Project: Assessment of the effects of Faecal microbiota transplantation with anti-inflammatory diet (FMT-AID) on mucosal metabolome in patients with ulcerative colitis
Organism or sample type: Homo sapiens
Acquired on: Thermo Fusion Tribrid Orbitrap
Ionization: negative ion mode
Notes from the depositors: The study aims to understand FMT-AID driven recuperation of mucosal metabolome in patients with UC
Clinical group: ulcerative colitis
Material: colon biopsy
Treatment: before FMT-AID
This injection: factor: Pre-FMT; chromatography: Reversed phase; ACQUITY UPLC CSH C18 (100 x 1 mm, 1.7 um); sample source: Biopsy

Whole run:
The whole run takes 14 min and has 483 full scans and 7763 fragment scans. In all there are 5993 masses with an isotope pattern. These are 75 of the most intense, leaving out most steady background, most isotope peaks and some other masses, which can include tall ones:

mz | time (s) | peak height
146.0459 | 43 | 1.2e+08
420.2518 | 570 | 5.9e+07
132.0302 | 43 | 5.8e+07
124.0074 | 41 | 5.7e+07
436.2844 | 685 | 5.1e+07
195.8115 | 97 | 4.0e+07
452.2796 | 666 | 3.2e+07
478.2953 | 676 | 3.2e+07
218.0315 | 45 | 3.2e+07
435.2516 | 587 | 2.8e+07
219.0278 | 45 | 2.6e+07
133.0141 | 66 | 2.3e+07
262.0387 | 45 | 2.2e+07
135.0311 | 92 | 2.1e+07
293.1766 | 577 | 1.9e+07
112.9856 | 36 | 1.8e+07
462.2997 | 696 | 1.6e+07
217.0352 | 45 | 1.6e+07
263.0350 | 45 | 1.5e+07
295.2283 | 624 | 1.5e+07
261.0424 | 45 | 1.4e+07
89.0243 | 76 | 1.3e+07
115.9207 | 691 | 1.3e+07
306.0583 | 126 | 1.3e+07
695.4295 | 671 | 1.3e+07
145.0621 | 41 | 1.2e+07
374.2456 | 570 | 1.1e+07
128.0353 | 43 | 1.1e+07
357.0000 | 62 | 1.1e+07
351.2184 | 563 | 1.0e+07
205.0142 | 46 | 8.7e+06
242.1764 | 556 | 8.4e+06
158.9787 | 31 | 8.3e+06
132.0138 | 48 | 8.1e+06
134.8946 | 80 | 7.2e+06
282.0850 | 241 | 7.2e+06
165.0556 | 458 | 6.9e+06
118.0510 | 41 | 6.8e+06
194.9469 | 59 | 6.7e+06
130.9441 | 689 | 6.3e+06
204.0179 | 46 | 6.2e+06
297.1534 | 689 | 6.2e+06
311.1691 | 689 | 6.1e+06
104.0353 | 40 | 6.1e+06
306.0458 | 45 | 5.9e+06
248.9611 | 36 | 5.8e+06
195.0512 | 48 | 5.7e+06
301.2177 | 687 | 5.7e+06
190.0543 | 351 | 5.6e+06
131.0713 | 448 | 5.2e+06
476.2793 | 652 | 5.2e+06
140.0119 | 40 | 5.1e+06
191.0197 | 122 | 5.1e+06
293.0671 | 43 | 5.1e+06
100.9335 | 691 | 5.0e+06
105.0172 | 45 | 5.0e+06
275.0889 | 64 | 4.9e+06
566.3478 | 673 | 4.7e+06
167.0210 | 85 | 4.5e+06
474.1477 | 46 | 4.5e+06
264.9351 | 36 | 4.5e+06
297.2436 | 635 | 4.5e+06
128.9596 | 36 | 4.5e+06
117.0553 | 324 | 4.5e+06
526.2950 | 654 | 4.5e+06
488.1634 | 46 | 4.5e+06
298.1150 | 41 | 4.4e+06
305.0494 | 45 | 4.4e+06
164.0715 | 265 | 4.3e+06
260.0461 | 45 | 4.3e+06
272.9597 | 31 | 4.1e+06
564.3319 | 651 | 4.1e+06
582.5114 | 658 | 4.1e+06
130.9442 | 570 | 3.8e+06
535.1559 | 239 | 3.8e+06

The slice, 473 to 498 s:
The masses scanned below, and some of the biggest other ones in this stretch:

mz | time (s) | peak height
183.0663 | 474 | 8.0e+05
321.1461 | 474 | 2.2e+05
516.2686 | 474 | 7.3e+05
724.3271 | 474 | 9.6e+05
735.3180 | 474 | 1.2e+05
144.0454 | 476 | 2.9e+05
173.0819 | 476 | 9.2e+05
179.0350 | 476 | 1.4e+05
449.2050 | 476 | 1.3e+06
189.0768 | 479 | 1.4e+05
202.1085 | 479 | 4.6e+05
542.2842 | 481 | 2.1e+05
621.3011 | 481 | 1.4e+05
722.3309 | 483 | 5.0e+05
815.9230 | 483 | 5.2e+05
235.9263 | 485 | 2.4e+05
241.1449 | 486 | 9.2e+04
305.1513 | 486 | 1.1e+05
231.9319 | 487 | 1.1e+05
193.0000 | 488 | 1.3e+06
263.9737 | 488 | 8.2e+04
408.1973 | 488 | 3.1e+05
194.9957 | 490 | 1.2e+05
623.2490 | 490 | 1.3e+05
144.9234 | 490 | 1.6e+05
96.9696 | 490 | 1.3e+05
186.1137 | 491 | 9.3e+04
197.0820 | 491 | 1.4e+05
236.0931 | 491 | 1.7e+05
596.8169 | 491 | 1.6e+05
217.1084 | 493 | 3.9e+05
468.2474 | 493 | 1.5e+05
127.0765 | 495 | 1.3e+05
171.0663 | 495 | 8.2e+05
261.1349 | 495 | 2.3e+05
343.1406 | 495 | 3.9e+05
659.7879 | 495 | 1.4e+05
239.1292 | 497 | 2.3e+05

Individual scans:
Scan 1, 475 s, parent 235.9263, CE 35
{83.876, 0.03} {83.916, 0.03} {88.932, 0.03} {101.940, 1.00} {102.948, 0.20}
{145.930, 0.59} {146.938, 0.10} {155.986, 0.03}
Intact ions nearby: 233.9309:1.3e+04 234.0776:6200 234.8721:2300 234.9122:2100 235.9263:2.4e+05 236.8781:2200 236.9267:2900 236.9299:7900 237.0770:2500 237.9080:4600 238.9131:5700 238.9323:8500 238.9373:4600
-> Likely inorganic or metal-containing ion.

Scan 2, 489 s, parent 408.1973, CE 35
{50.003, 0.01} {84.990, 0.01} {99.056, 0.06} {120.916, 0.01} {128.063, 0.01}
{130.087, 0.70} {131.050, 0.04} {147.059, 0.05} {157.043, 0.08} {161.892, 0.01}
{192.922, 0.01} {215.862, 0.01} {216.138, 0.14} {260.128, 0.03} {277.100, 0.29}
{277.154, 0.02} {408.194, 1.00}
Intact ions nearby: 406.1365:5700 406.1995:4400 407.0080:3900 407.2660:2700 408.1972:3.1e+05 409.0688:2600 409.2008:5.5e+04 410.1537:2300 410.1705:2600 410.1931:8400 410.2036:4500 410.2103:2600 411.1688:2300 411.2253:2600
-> Ion formula C20H30N3O4S-; adduct and structure open.
Assigned peaks: 99.056 = C4H7N2O-; 130.087 = C6H12NO2-; 131.050 = C9H7O-; 147.059 = C5H11N2OS-; 157.043 = C6H9N2OS-; 216.138 = C14H18NO-; 260.128 = C15H18NO3-; 277.100 = C14H17N2O2S-; 408.194 = precursor

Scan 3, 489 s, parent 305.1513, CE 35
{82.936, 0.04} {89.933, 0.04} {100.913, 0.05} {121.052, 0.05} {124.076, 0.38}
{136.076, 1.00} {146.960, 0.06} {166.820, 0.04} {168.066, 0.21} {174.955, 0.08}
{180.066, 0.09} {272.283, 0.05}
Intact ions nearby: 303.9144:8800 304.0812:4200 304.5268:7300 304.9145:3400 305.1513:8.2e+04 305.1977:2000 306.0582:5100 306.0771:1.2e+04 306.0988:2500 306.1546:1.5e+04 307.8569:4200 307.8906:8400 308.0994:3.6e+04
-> Ion formula C16H21N2O4-; adduct and structure open.
Assigned peaks: 124.076 = C7H10NO-; 136.076 = C8H10NO-; 168.066 = C8H10NO3-; 180.066 = C9H10NO3-

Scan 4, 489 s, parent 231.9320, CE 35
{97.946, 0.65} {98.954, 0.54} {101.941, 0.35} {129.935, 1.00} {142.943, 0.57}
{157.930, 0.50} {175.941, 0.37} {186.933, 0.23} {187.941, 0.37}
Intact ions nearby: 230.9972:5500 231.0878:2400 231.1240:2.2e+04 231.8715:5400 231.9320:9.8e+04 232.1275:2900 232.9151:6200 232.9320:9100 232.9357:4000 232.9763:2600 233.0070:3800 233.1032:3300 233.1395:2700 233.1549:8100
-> Likely inorganic or metal-containing ion.

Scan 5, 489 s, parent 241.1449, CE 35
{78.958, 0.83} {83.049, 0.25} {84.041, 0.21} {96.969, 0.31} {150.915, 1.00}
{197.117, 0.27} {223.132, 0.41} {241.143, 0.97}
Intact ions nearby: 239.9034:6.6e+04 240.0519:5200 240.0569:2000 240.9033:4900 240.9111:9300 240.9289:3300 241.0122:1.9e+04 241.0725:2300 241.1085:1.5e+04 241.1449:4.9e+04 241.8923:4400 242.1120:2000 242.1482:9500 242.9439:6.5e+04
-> Best ion formula, uncertain: C13H21O4-. The spectrum may be mixed.

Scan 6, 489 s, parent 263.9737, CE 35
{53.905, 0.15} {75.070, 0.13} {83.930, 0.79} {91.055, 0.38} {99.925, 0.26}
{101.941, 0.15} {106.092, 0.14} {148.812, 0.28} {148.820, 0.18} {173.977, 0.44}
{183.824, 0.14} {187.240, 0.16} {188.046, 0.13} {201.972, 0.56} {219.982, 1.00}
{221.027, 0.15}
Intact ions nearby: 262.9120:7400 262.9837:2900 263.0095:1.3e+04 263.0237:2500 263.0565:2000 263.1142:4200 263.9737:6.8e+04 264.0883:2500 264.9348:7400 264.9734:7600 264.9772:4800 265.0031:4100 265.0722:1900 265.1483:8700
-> Likely inorganic or metal-containing ion.

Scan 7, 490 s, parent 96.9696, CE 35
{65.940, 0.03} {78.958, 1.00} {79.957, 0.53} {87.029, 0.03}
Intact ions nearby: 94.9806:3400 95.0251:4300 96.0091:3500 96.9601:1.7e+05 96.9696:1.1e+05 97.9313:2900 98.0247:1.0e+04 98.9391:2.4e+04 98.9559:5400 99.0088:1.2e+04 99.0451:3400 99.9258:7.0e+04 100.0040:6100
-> Likely inorganic or metal-containing ion. The spectrum may be mixed.

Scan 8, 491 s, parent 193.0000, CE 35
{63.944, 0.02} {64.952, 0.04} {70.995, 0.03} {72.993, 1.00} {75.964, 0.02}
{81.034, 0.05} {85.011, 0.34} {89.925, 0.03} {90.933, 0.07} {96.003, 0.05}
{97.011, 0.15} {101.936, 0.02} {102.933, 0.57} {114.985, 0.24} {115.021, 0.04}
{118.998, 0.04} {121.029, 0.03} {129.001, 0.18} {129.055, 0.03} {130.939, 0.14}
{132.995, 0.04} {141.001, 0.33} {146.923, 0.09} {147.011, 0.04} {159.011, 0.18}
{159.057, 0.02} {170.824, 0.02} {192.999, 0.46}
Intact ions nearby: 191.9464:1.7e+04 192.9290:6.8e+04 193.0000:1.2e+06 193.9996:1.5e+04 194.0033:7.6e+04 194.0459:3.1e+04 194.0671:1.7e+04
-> Losses from the precursor: H2S to 159.011. No formula scored well. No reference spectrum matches.

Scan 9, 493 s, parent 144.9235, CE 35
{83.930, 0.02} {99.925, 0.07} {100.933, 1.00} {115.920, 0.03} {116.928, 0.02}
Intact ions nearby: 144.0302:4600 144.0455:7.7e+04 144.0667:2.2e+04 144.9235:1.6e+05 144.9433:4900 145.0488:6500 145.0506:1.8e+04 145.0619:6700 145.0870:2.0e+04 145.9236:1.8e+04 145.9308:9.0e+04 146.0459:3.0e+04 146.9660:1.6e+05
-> Likely inorganic or metal-containing ion.

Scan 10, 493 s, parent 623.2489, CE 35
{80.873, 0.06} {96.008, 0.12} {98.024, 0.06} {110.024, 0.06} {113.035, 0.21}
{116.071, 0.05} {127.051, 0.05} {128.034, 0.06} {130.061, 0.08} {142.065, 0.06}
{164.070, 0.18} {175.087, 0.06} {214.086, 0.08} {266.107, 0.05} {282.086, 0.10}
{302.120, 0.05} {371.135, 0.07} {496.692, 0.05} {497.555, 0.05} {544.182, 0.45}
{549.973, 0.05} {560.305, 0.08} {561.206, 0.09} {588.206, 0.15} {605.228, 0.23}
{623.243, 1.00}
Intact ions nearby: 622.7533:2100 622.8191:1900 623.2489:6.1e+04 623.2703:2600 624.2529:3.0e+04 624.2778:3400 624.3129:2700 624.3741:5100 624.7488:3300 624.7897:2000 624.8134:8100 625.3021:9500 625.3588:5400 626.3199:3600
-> Best ion formula, uncertain: C30H35N6O9-.
Assigned peaks: 96.008 = C4H2NO2-; 98.024 = C4H4NO2-; 110.024 = C5H4NO2-; 113.035 = C4H5N2O2-; 116.071 = C5H10NO2-; 127.051 = C5H7N2O2-; 128.034 = C5H6NO3-; 130.061 = C4H8N3O2-; 142.065 = C10H8N-; 164.070 = C9H10NO2-; 175.087 = C10H11N2O-; 214.086 = C13H12NO2-; 282.086 = C15H12N3O3-; 302.120 = C8H20N3O9-; 371.135 = C18H19N4O5-; 561.206 = C28H29N6O7- (C2H6O2 lost); 588.206 = C30H30N5O8- (H2O + NH3 lost); 623.243 = precursor

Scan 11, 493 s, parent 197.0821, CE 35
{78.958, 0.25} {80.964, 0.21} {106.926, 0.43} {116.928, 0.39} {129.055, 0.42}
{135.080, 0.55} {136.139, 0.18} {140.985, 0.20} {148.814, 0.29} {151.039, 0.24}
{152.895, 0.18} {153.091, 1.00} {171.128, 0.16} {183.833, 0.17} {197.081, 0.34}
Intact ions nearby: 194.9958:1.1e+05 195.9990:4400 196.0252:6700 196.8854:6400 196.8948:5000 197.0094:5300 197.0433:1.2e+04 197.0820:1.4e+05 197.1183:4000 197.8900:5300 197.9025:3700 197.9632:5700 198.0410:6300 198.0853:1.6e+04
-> Ion formula C10H13O4-; adduct and structure open.

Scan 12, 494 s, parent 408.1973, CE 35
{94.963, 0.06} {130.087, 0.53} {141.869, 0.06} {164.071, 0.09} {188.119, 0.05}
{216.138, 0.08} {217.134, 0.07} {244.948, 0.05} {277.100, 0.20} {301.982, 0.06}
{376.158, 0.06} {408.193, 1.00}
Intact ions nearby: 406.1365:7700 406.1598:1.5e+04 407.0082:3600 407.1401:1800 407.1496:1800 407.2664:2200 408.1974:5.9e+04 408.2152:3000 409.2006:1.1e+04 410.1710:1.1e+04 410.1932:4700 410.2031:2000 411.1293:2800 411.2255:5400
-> Ion formula C20H30N3O4S-; adduct and structure open. This scan alone may not settle the call.
Assigned peaks: 130.087 = C6H12NO2-; 164.071 = C9H10NO2-; 216.138 = C14H18NO-; 217.134 = C13H17N2O-; 277.100 = C14H17N2O2S-; 408.193 = precursor

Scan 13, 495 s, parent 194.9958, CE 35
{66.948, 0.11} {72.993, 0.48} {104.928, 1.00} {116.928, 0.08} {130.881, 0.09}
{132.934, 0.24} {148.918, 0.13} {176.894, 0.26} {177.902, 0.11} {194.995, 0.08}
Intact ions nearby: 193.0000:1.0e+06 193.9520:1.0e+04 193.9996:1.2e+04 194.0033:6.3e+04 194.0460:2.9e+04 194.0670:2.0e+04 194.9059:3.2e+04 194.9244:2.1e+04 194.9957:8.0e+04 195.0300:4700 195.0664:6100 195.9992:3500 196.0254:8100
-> Likely inorganic or metal-containing ion.

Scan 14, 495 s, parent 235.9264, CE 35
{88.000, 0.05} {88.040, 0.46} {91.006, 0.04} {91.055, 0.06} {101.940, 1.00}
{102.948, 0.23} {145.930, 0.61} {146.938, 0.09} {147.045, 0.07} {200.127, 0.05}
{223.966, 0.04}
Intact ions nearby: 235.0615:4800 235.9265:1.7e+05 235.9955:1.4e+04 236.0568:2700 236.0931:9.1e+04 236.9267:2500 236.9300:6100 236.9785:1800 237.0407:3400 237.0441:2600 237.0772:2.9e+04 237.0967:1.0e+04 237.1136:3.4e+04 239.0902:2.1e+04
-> Likely inorganic or metal-containing ion.

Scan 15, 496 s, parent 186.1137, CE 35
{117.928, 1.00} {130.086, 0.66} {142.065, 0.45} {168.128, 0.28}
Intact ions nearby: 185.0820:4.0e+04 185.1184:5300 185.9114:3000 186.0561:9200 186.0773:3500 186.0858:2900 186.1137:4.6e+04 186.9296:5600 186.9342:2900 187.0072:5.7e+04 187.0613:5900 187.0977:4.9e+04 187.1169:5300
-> Likely formula C9H17NO3 ([M-H]-, ion C9H16NO3-). Much of the strong signal is not assigned to this ion.

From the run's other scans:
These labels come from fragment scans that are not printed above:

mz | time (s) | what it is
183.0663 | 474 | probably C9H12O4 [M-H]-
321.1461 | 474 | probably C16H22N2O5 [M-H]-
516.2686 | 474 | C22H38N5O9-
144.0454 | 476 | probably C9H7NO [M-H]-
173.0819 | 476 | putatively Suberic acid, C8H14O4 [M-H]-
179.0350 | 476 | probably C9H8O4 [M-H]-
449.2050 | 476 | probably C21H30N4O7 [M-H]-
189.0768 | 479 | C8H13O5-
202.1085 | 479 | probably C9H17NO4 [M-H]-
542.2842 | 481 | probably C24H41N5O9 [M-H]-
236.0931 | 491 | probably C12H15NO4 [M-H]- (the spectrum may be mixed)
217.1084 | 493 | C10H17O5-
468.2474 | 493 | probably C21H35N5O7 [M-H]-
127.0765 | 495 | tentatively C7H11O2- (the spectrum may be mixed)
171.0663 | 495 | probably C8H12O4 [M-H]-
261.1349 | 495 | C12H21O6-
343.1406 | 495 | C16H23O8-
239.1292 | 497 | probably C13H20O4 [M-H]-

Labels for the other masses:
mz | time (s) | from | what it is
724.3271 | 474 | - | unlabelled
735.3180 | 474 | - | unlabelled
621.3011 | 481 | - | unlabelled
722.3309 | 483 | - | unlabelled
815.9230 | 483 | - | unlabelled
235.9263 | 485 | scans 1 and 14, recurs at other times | probably an inorganic or metal-containing ion (perhaps background, or a peak's tail)
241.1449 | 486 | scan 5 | tentatively C13H21O4- (the spectrum may be mixed)
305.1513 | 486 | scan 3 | C16H21N2O4-
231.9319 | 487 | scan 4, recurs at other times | probably an inorganic or metal-containing ion (perhaps background, or a peak's tail)
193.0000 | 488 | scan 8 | unlabelled
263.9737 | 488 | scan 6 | probably an inorganic or metal-containing ion
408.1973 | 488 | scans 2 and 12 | C20H30N3O4S-
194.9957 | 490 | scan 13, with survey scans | probably an isotope peak of 193.0000
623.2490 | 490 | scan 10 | tentatively C30H35N6O9-
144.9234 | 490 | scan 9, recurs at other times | probably an inorganic or metal-containing ion (perhaps background, or a peak's tail)
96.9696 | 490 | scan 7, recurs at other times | probably an inorganic or metal-containing ion (perhaps background, or a peak's tail)
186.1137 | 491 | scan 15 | probably C9H17NO3 [M-H]- (the spectrum may be mixed)
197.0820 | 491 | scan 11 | probably C10H13O4-
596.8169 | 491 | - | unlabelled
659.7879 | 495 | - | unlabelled